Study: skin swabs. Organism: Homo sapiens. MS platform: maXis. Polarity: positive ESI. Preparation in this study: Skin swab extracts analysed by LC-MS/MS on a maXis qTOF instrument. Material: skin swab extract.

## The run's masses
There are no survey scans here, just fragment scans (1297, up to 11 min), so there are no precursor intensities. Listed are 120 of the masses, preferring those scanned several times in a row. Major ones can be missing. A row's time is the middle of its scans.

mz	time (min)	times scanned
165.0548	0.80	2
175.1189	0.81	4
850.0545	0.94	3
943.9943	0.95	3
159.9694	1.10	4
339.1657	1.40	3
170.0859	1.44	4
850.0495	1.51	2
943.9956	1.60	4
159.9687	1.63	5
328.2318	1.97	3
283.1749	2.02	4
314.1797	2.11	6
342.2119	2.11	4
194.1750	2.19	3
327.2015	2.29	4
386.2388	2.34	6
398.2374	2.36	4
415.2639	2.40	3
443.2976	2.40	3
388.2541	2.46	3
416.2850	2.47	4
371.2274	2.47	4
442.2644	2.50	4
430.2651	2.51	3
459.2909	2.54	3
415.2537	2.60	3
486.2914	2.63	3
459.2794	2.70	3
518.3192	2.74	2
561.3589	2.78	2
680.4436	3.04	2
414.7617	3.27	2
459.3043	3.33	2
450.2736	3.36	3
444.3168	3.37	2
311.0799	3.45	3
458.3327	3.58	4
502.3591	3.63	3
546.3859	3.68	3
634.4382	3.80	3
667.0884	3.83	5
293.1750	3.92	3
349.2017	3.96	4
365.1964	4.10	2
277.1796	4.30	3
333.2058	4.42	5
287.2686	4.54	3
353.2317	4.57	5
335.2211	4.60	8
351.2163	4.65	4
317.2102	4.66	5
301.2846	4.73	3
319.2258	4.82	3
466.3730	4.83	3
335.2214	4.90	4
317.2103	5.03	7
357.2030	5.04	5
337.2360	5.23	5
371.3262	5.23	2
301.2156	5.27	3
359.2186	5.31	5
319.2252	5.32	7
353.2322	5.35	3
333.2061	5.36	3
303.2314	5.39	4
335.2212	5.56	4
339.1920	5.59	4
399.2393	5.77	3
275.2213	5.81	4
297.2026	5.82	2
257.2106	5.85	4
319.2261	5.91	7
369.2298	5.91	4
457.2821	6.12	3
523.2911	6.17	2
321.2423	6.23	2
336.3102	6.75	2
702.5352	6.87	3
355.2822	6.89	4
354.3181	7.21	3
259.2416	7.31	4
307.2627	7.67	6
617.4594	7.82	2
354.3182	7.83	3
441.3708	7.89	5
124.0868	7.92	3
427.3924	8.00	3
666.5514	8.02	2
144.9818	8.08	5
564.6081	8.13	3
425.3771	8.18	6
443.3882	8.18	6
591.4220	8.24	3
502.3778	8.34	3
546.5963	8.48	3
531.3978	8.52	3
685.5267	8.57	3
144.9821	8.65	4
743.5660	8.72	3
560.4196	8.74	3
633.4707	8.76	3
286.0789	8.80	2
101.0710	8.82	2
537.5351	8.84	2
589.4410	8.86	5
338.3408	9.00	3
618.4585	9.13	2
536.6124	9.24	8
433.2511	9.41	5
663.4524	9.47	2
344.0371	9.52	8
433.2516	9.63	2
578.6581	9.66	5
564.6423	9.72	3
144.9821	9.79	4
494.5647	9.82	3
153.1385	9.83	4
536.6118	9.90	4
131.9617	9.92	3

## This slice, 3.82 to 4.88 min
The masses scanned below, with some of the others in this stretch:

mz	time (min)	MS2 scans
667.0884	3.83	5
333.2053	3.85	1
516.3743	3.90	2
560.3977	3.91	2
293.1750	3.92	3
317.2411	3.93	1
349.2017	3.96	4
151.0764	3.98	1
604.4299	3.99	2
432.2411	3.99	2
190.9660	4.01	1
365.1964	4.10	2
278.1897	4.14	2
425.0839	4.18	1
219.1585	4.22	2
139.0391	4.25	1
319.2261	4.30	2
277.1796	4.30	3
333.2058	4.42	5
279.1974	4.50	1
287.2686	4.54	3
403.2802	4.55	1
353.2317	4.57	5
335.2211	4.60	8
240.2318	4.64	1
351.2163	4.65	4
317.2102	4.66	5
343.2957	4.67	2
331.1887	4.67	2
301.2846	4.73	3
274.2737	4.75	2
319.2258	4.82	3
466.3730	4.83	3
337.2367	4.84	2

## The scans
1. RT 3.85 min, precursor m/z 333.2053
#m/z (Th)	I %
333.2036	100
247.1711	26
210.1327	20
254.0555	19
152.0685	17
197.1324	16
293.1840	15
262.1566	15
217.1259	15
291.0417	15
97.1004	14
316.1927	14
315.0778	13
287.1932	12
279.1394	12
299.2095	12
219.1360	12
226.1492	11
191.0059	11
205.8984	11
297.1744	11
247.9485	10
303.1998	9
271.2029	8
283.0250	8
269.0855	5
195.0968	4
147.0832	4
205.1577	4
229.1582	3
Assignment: Tentative composition C20H29O4+. Some main peaks are unassigned, so the spectrum may be mixed.

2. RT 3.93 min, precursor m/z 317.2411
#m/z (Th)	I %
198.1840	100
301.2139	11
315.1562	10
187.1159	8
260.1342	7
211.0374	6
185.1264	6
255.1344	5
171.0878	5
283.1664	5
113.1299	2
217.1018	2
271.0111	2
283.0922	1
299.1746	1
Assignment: Tentative composition C16H33N2O4+. This scan alone may not settle the call. (p = 0.79).
Peaks:
301.2139: C15H29N2O4+
198.1840: C12H24NO+
185.1264: C9H17N2O2+

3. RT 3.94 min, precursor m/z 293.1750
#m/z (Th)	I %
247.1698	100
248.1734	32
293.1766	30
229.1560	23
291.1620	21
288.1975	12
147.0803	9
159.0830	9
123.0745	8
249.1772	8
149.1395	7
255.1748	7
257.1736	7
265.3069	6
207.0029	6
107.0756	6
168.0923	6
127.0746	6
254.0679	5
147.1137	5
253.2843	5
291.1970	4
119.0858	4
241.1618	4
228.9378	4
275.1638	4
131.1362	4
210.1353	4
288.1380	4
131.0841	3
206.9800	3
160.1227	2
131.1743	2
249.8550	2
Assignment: C17H25O4+; most likely C17H24O4 as [M+H]+. No structure assigned. (p = 0.80).
Peaks:
293.1766: C17H25O4+ precursor
275.1638: C17H23O3+
247.1698: C16H23O2+
229.1560: C16H21O+
147.0803: C10H11O+
127.0746: C7H11O2+
119.0858: C9H11+

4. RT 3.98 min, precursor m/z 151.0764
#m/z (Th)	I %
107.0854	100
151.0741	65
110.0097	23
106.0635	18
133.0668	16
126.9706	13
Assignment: C9H11O2+; most likely C9H10O2 as [M+H]+. No structure assigned. (p = 0.87).
Chance of each structure for C9H10O2 [M+H]+:
Hydrocinnamic acid, O=C(O)CCc1ccccc1, p=26%
not listed, p=74%
Peaks:
151.0741: C9H11O2+ precursor
107.0854: C8H11+

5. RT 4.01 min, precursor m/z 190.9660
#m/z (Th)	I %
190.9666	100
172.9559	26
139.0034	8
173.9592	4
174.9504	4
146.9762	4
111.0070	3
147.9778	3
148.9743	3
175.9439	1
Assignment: C7H5Cl2O2+; most likely C7H4Cl2O2 as [M+H]+. No structure assigned. (p = 0.97). Likely class: Benzene and substituted derivatives.
Chance of each structure for C7H4Cl2O2 [M+H]+:
2,4-Dichlorobenzoic acid, O=C(O)c1ccc(Cl)cc1Cl, p=31%
2,6-dichlorobenzoic acid, O=C(O)c1c(Cl)cccc1Cl, p=12%
2,5-dichlorobenzoic acid, O=C(O)c1cc(Cl)ccc1Cl, p=5%
not listed, p=52%
Peaks:
190.9666: C7H5Cl2O2+ precursor
172.9559: C7H3Cl2O+
146.9762: C6H5Cl2+

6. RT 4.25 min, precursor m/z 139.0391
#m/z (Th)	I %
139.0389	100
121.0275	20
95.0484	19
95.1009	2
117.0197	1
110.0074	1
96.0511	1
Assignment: The ion is C7H7O3+. (p = 0.98).
Peaks:
139.0389: C7H7O3+ precursor
121.0275: C7H5O2+
95.0484: C6H7O+

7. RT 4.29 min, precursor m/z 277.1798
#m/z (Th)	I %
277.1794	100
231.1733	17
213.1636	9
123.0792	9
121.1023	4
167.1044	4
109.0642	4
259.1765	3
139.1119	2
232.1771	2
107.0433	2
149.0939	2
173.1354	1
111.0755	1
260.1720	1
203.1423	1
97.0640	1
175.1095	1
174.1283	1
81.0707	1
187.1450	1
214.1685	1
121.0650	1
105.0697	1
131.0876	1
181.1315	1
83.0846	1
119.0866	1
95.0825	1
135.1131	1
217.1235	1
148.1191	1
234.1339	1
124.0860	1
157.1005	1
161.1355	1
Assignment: C17H25O3+; most likely C17H24O3 as [M+H]+. No structure assigned. (p = 0.95).
Chance of each structure for C17H24O3 [M+H]+:
13-Keto-8(14)-Podocarpen-18-oic acid, CC1(C(=O)O)CCCC2(C)C3CCC(=O)C=C3CCC12, p=31%
CC(C)=C1CC(C)(C(=O)O)C23CCCC12CC(=O)CC3, p=7%
CC1(C(=O)O)CCC2C(CCC3=CC(=O)CCC32C)C1, p=3%
not listed, p=59%
Peaks:
277.1794: C17H25O3+ precursor
231.1733: C16H23O+
217.1235: C14H17O2+
213.1636: C16H21+
203.1423: C14H19O+
175.1095: C12H15O+
167.1044: C10H15O2+
139.1119: C9H15O+
123.0792: C8H11O+
121.1023: C9H13+
121.0650: C8H9O+
119.0866: C9H11+
109.0642: C7H9O+
105.0697: C8H9+
97.0640: C6H9O+
83.0846: C6H11+
81.0707: C6H9+

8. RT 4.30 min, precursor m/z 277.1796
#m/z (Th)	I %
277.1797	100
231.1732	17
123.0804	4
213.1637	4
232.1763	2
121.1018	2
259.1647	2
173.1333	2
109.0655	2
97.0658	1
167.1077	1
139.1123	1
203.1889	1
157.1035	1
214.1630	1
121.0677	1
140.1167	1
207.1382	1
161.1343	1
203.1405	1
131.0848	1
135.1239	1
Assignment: C17H25O3+; most likely C17H24O3 as [M+H]+. No structure assigned. (p = 0.98).
Chance of each structure for C17H24O3 [M+H]+:
13-Keto-8(14)-Podocarpen-18-oic acid, CC1(C(=O)O)CCCC2(C)C3CCC(=O)C=C3CCC12, p=32%
CC(C)=C1CC(C)(C(=O)O)C23CCCC12CC(=O)CC3, p=7%
CC1(C(=O)O)CCC2C(CCC3=CC(=O)CCC32C)C1, p=3%
not listed, p=58%
Peaks:
277.1797: C17H25O3+ precursor
231.1732: C16H23O+
213.1637: C16H21+
207.1382: C13H19O2+
173.1333: C13H17+
167.1077: C10H15O2+
139.1123: C9H15O+
123.0804: C8H11O+
121.1018: C9H13+
109.0655: C7H9O+
97.0658: C6H9O+

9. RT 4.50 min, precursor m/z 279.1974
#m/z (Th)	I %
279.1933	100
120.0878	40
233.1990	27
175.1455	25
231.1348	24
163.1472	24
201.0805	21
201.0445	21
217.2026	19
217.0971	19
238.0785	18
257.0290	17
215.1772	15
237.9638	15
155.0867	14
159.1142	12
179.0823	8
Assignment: Tentative composition C17H27O3+. This scan alone may not settle the call.

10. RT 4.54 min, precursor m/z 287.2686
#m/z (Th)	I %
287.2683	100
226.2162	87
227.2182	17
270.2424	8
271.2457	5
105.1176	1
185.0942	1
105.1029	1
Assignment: C16H35N2O2+; most likely C16H34N2O2 as [M+H]+. No structure assigned. (p = 0.99).
Chance of each structure for C16H34N2O2 [M+H]+:
N-[2-(2-hydroxyethylamino)ethyl]dodecanamide, CCCCCCCCCCCC(=O)NCCNCCO, p=47%
N-(2-aminoethyl)-N-(2-hydroxyethyl)dodecanamide, CCCCCCCCCCCC(=O)N(CCN)CCO, p=5%
not listed, p=48%
Peaks:
287.2683: C16H35N2O2+ precursor
270.2424: C16H32NO2+
226.2162: C14H28NO+

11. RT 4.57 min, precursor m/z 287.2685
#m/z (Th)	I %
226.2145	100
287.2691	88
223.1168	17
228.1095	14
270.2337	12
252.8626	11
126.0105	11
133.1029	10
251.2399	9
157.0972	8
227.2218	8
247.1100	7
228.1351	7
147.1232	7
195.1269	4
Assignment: C16H35N2O2+; most likely C16H34N2O2 as [M+H]+. No structure assigned. (p = 0.92).
Chance of each structure for C16H34N2O2 [M+H]+:
N-[2-(2-hydroxyethylamino)ethyl]dodecanamide, CCCCCCCCCCCC(=O)NCCNCCO, p=39%
not listed, p=61%
Peaks:
287.2691: C16H35N2O2+ precursor
226.2145: C14H28NO+
133.1029: C10H13+

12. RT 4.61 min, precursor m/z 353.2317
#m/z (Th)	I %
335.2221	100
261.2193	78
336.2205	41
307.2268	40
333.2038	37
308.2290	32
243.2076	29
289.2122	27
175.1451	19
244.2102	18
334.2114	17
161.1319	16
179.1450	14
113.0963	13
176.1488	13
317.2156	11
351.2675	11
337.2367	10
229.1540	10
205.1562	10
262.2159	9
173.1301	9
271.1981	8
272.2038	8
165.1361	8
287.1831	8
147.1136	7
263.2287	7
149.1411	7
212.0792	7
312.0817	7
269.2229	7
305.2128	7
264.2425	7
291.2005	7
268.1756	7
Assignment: The ion is C20H33O5+. (p = 0.98).
Peaks:
335.2221: C20H31O4+
307.2268: C19H31O3+
305.2128: C19H29O3+
287.1831: C15H27O5+
261.2193: C18H29O+
243.2076: C18H27+
205.1562: C14H21O+
161.1319: C12H17+
113.0963: C7H13O+

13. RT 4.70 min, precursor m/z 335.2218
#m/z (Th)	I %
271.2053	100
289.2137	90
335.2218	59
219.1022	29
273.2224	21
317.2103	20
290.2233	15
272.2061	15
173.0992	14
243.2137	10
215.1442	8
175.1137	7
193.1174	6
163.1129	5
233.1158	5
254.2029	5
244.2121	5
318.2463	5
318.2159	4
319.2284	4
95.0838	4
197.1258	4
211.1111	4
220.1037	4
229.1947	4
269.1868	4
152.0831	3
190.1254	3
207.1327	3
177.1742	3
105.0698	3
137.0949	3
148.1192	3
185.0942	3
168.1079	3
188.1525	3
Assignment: The ion is C20H31O4+. (p = 0.99).
Peaks:
335.2218: C20H31O4+ precursor
317.2103: C20H29O3+
289.2137: C19H29O2+
273.2224: C19H29O+
271.2053: C19H27O+
233.1158: C14H17O3+
219.1022: C13H15O3+
215.1442: C15H19O+
163.1129: C11H15O+
95.0838: C7H11+

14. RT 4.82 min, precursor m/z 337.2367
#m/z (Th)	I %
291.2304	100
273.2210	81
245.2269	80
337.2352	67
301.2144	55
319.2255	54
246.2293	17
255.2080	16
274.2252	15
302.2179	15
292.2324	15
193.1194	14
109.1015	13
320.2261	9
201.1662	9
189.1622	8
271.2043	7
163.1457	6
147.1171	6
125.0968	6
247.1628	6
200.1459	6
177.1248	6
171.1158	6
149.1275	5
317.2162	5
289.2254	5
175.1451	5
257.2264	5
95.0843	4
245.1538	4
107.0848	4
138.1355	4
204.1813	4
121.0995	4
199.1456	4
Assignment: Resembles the [M+H]+ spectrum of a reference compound (C=CC1(C)CC(O)C2(CCC3C(C)(C(=O)O)CCCC3(C)C2=O)C1, m/z 335.2217); the precursor differs by +H2. (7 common, 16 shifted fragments) Likely C20H32O4, observed as [M+H]+. Treat the relationship as a lead only.
Peaks:
337.2352: C20H33O4+ precursor
319.2255: C20H31O3+
301.2144: C20H29O2+
291.2304: C19H31O2+
273.2210: C19H29O+
271.2043: C19H27O+
257.2264: C19H29+
255.2080: C19H27+
245.2269: C18H29+
189.1622: C14H21+
171.1158: C13H15+
147.1171: C11H15+
125.0968: C8H13O+
121.0995: C9H13+
109.1015: C8H13+
107.0848: C8H11+

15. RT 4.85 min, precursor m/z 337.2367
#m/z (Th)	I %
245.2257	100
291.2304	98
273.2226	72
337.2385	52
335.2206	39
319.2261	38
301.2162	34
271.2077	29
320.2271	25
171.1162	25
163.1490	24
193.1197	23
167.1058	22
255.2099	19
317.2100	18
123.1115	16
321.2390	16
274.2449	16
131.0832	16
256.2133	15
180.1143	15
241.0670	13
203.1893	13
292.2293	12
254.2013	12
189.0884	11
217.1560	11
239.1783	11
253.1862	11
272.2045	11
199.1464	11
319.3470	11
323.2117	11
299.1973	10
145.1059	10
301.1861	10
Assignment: C20H33O4+; most likely C20H32O4 as [M+H]+. No structure assigned. (p = 0.92).
Chance of each structure for C20H32O4 [M+H]+:
Dihydroagathic acid, C=C1CCC2C(C)(C(=O)O)CCCC2(C)C1CCC(C)CC(=O)O, p=29%
not listed, p=71%
Peaks:
337.2385: C20H33O4+ precursor
319.2261: C20H31O3+
301.2162: C20H29O2+
291.2304: C19H31O2+
273.2226: C19H29O+
271.2077: C19H27O+
255.2099: C19H27+
245.2257: C18H29+
239.1783: C18H23+
217.1560: C15H21O+
171.1162: C13H15+
167.1058: C10H15O2+
163.1490: C12H19+

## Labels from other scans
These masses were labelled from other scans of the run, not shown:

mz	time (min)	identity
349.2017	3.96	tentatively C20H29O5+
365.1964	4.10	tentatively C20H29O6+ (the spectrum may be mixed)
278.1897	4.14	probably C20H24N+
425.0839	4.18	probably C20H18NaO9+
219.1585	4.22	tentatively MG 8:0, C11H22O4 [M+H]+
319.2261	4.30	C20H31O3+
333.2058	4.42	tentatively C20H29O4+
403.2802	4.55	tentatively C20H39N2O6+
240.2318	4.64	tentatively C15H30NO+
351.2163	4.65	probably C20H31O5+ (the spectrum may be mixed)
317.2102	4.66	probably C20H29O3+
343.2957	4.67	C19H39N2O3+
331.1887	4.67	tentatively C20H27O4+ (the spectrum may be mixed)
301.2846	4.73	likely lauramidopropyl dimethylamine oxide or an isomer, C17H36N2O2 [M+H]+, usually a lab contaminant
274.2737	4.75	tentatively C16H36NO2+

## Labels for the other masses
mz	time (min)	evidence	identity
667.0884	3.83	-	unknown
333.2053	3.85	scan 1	tentatively C20H29O4+ (the spectrum may be mixed)
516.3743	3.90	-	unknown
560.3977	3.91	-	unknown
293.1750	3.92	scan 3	probably C17H24O4 [M+H]+
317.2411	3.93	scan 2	tentatively C16H33N2O4+
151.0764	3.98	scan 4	probably C9H10O2 [M+H]+
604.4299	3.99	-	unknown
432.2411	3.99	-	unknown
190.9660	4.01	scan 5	probably C7H4Cl2O2 [M+H]+
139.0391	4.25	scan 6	C7H7O3+
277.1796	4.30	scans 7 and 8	probably C17H24O3 [M+H]+
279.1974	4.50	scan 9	tentatively C17H27O3+
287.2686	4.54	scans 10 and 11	probably C16H34N2O2 [M+H]+
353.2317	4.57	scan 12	C20H33O5+
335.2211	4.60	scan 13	C20H31O4+
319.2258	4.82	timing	probably [M+H-H2O]+ of the molecule that gives 337.2367 (C20H32O4)
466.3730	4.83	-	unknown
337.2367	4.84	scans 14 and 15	probably C20H32O4 [M+H]+

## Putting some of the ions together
- At 4.84 min, 2 masses probably come from one molecule, C20H32O4: 337.2367 [M+H]+ and 319.2258 [M+H-H2O]+.